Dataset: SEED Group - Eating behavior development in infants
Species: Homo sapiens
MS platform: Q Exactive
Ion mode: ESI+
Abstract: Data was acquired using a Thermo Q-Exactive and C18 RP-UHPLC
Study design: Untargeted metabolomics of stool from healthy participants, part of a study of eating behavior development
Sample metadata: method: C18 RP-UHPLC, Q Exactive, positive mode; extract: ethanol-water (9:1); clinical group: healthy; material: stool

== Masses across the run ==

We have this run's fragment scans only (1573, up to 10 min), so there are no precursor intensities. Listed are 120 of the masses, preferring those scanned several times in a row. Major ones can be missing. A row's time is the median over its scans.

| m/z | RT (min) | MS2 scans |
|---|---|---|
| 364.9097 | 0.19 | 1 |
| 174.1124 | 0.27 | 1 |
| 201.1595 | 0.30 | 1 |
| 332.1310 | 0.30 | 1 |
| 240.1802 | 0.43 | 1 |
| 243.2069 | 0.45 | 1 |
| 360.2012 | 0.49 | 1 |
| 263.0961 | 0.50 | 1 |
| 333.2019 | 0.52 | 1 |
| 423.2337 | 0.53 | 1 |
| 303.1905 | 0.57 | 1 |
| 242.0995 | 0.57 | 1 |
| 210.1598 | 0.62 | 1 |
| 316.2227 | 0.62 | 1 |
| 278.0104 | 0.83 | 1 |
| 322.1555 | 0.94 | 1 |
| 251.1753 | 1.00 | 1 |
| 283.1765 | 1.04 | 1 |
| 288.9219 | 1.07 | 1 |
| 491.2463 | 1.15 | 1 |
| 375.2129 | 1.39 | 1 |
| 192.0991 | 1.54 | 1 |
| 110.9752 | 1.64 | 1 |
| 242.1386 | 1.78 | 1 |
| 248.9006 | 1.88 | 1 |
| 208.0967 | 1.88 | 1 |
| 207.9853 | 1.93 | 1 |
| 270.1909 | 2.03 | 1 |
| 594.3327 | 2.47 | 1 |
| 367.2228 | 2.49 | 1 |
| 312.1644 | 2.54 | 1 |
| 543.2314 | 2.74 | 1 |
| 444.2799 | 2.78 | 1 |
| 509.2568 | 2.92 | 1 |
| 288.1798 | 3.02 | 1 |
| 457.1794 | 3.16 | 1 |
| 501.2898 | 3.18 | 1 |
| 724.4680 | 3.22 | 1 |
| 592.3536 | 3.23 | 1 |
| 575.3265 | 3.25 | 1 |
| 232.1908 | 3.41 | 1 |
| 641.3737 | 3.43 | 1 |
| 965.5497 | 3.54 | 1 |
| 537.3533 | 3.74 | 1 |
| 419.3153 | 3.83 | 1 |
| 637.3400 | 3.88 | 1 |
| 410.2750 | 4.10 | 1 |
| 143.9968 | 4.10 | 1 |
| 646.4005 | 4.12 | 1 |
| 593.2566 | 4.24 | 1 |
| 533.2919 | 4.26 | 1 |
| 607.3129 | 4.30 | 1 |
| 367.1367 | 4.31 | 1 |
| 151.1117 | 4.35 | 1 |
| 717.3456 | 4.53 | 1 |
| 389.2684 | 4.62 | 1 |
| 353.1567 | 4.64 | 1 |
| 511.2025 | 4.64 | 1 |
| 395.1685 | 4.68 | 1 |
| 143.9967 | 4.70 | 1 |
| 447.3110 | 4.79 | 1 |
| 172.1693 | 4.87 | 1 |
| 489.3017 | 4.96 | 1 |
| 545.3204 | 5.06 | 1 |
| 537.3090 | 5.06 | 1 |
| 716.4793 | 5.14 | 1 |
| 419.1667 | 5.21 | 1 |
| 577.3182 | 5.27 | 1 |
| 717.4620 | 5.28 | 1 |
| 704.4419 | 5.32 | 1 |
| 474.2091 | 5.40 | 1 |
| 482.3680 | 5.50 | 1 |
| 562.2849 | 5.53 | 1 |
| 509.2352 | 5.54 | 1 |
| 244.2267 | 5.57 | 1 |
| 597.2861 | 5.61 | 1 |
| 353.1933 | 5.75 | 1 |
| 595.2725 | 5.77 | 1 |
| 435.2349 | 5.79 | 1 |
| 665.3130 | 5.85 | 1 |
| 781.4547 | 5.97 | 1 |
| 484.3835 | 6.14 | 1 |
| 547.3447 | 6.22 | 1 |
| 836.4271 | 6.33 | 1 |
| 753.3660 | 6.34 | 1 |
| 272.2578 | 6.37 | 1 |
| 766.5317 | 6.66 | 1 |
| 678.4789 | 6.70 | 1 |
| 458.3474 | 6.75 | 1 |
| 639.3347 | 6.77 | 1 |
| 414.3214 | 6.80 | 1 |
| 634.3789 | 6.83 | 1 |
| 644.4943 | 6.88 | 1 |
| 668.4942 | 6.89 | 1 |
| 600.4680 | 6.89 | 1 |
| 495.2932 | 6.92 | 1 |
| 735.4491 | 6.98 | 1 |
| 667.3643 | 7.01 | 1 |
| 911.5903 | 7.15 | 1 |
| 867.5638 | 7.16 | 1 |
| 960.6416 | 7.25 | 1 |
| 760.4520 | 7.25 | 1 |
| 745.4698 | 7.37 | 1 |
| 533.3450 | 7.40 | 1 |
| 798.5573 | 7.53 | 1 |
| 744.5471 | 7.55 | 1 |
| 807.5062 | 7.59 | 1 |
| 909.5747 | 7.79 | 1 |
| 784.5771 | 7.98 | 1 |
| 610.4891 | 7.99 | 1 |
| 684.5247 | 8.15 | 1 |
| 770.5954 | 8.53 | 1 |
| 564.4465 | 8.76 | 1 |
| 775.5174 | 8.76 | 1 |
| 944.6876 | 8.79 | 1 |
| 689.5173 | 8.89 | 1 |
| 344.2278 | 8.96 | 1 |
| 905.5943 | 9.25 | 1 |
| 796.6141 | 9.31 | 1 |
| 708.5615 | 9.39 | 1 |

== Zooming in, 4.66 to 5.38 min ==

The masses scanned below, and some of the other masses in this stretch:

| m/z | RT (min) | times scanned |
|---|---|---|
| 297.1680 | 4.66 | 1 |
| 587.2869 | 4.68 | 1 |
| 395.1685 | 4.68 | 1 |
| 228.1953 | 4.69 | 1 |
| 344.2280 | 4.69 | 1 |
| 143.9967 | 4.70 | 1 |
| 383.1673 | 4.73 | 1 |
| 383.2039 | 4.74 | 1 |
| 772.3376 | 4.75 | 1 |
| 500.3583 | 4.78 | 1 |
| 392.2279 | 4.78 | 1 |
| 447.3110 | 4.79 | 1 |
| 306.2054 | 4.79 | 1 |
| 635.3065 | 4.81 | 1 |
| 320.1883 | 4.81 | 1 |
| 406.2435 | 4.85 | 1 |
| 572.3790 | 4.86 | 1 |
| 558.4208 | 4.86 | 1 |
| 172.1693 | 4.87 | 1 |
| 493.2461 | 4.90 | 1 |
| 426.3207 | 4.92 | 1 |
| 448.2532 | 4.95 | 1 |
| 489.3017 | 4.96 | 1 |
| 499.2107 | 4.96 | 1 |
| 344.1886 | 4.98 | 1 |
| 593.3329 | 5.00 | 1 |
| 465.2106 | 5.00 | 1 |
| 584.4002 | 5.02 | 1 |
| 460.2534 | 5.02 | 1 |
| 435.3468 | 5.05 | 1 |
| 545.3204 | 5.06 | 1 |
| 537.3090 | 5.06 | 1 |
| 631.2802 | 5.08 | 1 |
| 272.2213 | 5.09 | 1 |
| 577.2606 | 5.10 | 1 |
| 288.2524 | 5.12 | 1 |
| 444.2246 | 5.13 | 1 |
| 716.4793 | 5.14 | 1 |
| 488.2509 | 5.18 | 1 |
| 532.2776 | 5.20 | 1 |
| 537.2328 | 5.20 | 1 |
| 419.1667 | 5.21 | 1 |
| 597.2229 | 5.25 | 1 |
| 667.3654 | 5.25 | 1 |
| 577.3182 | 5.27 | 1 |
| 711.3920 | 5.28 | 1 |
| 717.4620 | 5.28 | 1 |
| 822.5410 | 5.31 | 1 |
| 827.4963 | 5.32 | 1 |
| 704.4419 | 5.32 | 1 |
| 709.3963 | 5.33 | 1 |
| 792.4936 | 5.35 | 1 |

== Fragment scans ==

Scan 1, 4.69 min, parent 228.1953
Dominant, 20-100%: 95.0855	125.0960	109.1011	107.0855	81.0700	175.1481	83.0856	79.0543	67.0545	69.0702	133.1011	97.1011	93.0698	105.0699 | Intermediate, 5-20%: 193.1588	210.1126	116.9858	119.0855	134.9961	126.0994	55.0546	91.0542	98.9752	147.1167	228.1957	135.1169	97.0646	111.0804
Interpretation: Assigned product ions: 125.0960 C8H13O+, 95.0855 C7H11+. Composition C13H26NO2+; not identified further. Estimated probability 0.98.

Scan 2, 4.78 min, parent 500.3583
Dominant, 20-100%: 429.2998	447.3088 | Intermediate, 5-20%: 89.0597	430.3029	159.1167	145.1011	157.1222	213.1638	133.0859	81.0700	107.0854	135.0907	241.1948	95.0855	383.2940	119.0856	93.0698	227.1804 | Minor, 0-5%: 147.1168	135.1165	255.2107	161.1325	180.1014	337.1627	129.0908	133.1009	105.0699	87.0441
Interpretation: Assigned ions: 447.3088 C27H43O5+, 429.2998 C27H41O4+, 213.1638 C16H21+, 159.1167 C12H15+, 145.1011 C11H13+, 81.0700 C6H9+. Level 3: related to the [M+NH4]+ ion of trihydroxycholestanoic acid, CC(CCCC(C)C1CCC2C3C(O)CC4CC(O)CCC4(C)C3CC(O)C12C)C(=O)O, with +O2 (+31.9898 Da). 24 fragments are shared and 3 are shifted. Ion C27H50NO7+, neutral C27H46O7. Probably two more oxygens; the site is not known. Treat the relationship as a lead only.

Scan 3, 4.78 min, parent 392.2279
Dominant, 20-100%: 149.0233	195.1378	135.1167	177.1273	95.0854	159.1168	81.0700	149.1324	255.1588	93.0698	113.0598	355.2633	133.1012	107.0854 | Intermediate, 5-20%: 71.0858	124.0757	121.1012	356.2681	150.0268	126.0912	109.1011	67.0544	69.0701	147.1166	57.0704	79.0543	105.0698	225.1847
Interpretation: Ion C18H34NO8+, likely [M+NH4]+ of C18H30O8; structure open. Estimated probability 0.98. Class: Carboxylic acids and derivatives.

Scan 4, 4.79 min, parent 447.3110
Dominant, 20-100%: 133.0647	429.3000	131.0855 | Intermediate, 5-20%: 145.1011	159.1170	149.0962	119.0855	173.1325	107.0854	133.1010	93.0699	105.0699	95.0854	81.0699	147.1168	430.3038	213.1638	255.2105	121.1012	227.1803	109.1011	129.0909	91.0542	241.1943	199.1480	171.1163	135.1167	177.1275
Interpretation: Elutes with scan 2, and the two masses fit one molecule, C27H46O7, as [M+NH4]+ there and [M+H-2H2O]+ here. So this ion is probably C27H43O5+.

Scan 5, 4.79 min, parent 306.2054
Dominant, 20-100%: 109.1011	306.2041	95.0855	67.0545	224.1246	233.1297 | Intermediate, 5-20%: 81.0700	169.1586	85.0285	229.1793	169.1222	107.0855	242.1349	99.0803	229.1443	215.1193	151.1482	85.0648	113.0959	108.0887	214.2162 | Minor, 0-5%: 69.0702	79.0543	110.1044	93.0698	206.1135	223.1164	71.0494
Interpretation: Fragments: 109.1011 C8H13+, 95.0855 C7H11+. Best ion formula, uncertain: C18H28NO3+. Estimated probability 0.68.

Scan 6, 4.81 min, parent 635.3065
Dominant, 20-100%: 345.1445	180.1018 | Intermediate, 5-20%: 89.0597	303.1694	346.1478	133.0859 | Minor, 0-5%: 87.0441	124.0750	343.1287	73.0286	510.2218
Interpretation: Assigned ions: 345.1445 C18H21N2O5+, 180.1018 C10H14NO2+. Ion C34H43N4O8+, likely [M+H]+ of C34H42N4O8; structure open. Estimated probability 0.85. Class: Tetrapyrroles and derivatives.

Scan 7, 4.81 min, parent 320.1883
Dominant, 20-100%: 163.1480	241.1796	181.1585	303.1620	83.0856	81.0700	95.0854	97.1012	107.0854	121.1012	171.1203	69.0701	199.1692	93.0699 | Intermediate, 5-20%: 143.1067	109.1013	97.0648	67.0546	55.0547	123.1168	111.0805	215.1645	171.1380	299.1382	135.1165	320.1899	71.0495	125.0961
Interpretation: Peaks explained: 241.1796 C14H25O3+, 163.1480 C12H19+. Composition C15H30NO4S+; not identified further. Estimated probability 1.00.

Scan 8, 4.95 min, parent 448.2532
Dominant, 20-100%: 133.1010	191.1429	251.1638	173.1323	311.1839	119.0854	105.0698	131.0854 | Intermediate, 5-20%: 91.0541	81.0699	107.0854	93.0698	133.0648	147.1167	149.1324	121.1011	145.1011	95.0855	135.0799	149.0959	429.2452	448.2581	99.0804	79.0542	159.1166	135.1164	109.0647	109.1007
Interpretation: Fragments: 251.1638 C15H23O3+, 191.1429 C13H19O+, 173.1323 C13H17+, 119.0854 C9H11+. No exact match. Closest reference: a known compound, CC(=O)CCC1=C(C)C(OC2OC(CO)C(O)C(O)C2O)C(O)CC1(C)C ([M+NH4]+ 406.2435), shifted by +42.0106 (+C2H2O). 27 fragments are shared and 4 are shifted. Formula C21H34O9, [M+NH4]+. Treat the relationship as a lead only.

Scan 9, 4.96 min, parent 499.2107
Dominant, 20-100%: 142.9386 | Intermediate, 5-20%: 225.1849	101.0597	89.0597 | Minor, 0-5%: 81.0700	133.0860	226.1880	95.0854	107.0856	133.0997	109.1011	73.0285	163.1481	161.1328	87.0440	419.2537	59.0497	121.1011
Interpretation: By mass alone: 101.0597 C5H9O2+, 89.0597 C4H9O2+.

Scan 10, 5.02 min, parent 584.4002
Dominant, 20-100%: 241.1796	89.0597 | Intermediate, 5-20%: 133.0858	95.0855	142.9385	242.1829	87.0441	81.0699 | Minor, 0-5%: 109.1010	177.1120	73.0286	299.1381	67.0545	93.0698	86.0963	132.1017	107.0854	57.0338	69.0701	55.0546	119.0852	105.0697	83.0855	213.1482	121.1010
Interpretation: Assigned ions: 241.1796 C14H25O3+, 89.0597 C4H9O2+. Ion C28H58NO11+, likely [M+NH4]+ of C28H54O11; structure open. Estimated probability 0.96.

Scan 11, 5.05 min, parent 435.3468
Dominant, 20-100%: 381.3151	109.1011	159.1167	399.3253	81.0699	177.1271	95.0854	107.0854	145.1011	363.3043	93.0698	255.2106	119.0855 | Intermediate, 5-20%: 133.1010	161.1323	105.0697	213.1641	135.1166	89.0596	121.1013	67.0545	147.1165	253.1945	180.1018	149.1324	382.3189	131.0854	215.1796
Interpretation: Fragments: 399.3253 C27H43O2+, 381.3151 C27H41O+, 177.1271 C12H17O+, 159.1167 C12H15+, 109.1011 C8H13+, 81.0699 C6H9+. Composition C27H47O4+; not identified further. Estimated probability 1.00. Class: Steroids and steroid derivatives.

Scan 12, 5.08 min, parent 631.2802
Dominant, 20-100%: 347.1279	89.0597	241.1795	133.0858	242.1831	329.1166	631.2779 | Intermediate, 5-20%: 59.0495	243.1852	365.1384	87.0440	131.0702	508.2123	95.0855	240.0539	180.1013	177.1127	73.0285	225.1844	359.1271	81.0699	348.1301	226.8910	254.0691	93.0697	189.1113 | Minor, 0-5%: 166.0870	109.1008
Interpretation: By mass alone: 131.0702 C6H11O3+, 95.0855 C7H11+, 89.0597 C4H9O2+, 87.0440 C4H7O2+, 59.0495 C3H7O+.

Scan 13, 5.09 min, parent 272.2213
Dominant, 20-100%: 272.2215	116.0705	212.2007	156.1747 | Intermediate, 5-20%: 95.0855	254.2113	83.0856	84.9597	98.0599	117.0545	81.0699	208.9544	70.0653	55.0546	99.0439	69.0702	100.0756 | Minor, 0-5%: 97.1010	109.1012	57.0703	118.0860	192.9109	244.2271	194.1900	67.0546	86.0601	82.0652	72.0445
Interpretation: Fragment formulas: 212.2007 C13H26NO+, 116.0705 C5H10NO2+. Composition C15H30NO3+; not identified further. Estimated probability 0.95.

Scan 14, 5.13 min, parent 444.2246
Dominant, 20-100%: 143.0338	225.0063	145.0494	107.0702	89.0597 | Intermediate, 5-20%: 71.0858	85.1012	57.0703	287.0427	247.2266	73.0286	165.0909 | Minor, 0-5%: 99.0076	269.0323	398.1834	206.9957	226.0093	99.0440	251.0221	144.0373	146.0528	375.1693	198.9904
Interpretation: Fragments: 225.0063 C6H9O7S+, 145.0494 C6H9O4+, 143.0338 C6H7O4+. Ion C18H38NO9S+, likely [M+NH4]+ of C18H34O9S; structure open. Estimated probability 0.97. Class: Fatty Acyls.
Possible structures for C18H34O9S [M+NH4]+ (probability):
  8% CCCCCCCCCCOCCOCCOC(=O)CC(C(=O)O)S(=O)(=O)O (in silico)
  5% CCCCCCCCCCOCCOCCOC(=O)C(CC(=O)O)S(=O)(=O)O (in silico)
  87% other

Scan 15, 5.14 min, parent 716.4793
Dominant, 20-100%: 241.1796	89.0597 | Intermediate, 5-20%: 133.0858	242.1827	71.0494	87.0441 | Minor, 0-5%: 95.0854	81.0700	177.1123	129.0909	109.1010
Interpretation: Fragments: 241.1796 C14H25O3+, 95.0854 C7H11+, 89.0597 C4H9O2+, 87.0441 C4H7O2+, 71.0494 C4H7O+. Ion C34H70NO14+, likely [M+NH4]+ of C34H66O14; structure open. Estimated probability 0.99.

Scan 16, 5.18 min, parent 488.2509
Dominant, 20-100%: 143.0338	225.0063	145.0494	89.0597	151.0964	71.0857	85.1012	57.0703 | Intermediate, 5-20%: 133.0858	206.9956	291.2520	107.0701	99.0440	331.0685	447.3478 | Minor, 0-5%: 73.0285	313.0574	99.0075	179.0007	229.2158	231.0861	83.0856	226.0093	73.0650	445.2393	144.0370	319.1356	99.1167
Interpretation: Assigned product ions: 225.0063 C6H9O7S+, 143.0338 C6H7O4+. Ion C20H42NO10S+, likely [M+NH4]+ of C20H38O10S; structure open. Estimated probability 0.99. Class: Fatty Acyls.
Possible structures for C20H38O10S [M+NH4]+ (probability):
  8% CCCCCCCCCCOCCOCCOCCOC(=O)CC(C(=O)O)S(=O)(=O)O (in silico)
  6% CCCCCCCCCCOCCOCCOCCOC(=O)C(CC(=O)O)S(=O)(=O)O (in silico)
  86% other

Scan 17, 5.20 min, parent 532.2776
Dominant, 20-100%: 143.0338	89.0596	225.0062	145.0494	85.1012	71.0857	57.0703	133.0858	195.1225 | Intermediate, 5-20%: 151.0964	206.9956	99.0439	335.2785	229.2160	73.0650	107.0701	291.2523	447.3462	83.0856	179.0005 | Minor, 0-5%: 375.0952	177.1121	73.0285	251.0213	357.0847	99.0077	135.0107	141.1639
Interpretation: Peaks explained: 225.0062 C6H9O7S+, 145.0494 C6H9O4+, 143.0338 C6H7O4+, 89.0596 C4H9O2+. Ion C22H46NO11S+, likely [M+NH4]+ of C22H42O11S; structure open. Estimated probability 0.95.

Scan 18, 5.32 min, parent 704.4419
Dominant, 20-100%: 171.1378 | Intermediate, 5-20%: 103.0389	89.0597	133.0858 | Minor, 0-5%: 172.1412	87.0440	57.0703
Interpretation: Fragment formulas: 171.1378 C10H19O2+, 103.0389 C4H7O3+. [M+NH4]+ of C32H62O15; best candidate, uncertain: CCCCCCCC(=O)OCCOCCOCCOCCOCCOCCOCCOCCOCCOCCOCCOCC(=O)O. Estimated probability 0.54. Class: Carboxylic acids and derivatives.
Possible structures for C32H62O15 [M+NH4]+ (probability):
  54% CCCCCCCC(=O)OCCOCCOCCOCCOCCOCCOCCOCCOCCOCCOCCOCC(=O)O
  3% CCCCCCCC(=O)OCCOC(=O)COCCOCCOCCOCCOCCOCCOCCOCCOCCOCCO (in silico)
  43% other

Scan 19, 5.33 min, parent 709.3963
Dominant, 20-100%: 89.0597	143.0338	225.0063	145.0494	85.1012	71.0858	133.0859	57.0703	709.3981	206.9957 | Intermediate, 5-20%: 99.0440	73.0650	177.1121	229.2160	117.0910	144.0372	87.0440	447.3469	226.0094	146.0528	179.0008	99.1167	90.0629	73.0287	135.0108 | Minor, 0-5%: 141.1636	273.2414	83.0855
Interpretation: Appears at about the same time as scan 18, and together they fit one molecule, C32H62O15, as [M+NH4]+ there and [M+Na]+ here. The ion is then C32H62NaO15+.

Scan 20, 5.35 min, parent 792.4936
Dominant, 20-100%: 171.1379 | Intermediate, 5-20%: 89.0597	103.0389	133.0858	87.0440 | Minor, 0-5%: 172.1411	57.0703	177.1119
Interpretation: Assigned ions: 171.1379 C10H19O2+, 103.0389 C4H7O3+, 89.0597 C4H9O2+. Ion C36H74NO17+, likely [M+NH4]+ of C36H70O17; structure open. Estimated probability 0.95. Class: Carboxylic acids and derivatives.

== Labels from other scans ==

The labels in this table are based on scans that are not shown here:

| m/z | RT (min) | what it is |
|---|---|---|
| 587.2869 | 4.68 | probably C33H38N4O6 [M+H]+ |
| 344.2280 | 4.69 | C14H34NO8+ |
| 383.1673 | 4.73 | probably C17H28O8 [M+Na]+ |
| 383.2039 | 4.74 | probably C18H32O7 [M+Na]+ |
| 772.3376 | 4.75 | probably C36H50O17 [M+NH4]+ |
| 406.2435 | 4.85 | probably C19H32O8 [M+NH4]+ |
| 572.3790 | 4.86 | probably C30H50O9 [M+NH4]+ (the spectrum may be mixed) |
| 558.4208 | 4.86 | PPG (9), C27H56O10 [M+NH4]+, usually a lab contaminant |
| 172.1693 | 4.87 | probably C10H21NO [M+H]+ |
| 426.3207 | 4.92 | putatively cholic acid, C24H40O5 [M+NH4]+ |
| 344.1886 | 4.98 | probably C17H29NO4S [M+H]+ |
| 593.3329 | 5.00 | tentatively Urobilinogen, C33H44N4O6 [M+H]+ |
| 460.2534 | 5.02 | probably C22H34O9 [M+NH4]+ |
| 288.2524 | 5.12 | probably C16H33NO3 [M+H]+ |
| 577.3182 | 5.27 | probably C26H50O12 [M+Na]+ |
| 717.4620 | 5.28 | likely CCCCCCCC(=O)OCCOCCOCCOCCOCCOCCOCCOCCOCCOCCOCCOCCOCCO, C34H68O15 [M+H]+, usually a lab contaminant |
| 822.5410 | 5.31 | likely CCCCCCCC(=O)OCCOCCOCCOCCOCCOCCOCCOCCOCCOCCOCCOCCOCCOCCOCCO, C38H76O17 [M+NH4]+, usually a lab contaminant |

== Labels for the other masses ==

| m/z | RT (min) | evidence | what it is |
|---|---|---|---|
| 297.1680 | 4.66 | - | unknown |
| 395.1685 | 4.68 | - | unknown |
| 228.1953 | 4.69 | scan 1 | C13H26NO2+ |
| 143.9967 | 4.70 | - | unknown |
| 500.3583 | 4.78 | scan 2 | probably C27H46O7 [M+NH4]+ |
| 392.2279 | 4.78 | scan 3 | probably C18H30O8 [M+NH4]+ |
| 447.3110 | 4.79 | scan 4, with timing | probably [M+H-2H2O]+ of the molecule that gives 500.3583 (C27H46O7) |
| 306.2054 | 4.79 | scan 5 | tentatively C18H28NO3+ |
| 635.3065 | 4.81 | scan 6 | probably C34H42N4O8 [M+H]+ |
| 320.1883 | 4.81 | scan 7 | C15H30NO4S+ |
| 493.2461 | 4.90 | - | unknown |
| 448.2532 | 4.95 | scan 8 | probably C21H34O9 [M+NH4]+ |
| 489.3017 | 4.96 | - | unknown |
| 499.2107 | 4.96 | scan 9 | unknown |
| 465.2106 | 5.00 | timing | probably [M+Na]+ of the molecule that gives 460.2534 (C22H34O9) |
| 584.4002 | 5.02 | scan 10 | probably C28H54O11 [M+NH4]+ |
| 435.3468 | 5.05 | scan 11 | C27H47O4+ |
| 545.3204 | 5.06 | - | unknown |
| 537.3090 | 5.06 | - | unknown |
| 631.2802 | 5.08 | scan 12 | unknown |
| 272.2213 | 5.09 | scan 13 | C15H30NO3+ |
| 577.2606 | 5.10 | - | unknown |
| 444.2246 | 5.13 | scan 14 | probably C18H34O9S [M+NH4]+ |
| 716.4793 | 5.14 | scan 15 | probably C34H66O14 [M+NH4]+ |
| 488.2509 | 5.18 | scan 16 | probably C20H38O10S [M+NH4]+ |
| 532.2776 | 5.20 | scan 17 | probably C22H42O11S [M+NH4]+ |
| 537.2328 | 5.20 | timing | probably [M+Na]+ of the molecule that gives 532.2776 (C22H42O11S) |
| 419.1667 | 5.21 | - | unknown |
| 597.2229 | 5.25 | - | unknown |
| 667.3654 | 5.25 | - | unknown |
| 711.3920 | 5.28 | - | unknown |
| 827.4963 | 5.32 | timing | probably [M+Na]+ of the molecule that gives 822.5410 (C38H76O17), usually a lab contaminant |
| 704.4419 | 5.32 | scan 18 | tentatively CCCCCCCC(=O)OCCOCCOCCOCCOCCOCCOCCOCCOCCOCCOCCOCC(=O)O, C32H62O15 [M+NH4]+, usually a lab contaminant |
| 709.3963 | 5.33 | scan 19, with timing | probably [M+Na]+ of the molecule that gives 704.4419 (C32H62O15), usually a lab contaminant |
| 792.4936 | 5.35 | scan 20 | probably C36H70O17 [M+NH4]+ |

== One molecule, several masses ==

- At 4.78 min, 2 masses probably come from one molecule, C27H46O7: 500.3583 [M+NH4]+ and 447.3110 [M+H-2H2O]+.
- At 5.02 min, 2 masses probably come from one molecule, C22H34O9: 460.2534 [M+NH4]+ and 465.2106 [M+Na]+.
- At 5.20 min, 2 masses probably come from one molecule, C22H42O11S: 532.2776 [M+NH4]+ and 537.2328 [M+Na]+.
- At 5.31 min, 2 masses probably come from one molecule, likely CCCCCCCC(=O)OCCOCCOCCOCCOCCOCCOCCOCCOCCOCCOCCOCCOCCOCCOCCO (C38H76O17), usually a lab contaminant: 822.5410 [M+NH4]+ and 827.4963 [M+Na]+.
- At 5.32 min, 2 masses probably come from one molecule, tentatively CCCCCCCC(=O)OCCOCCOCCOCCOCCOCCOCCOCCOCCOCCOCCOCC(=O)O (C32H62O15), usually a lab contaminant: 704.4419 [M+NH4]+ and 709.3963 [M+Na]+.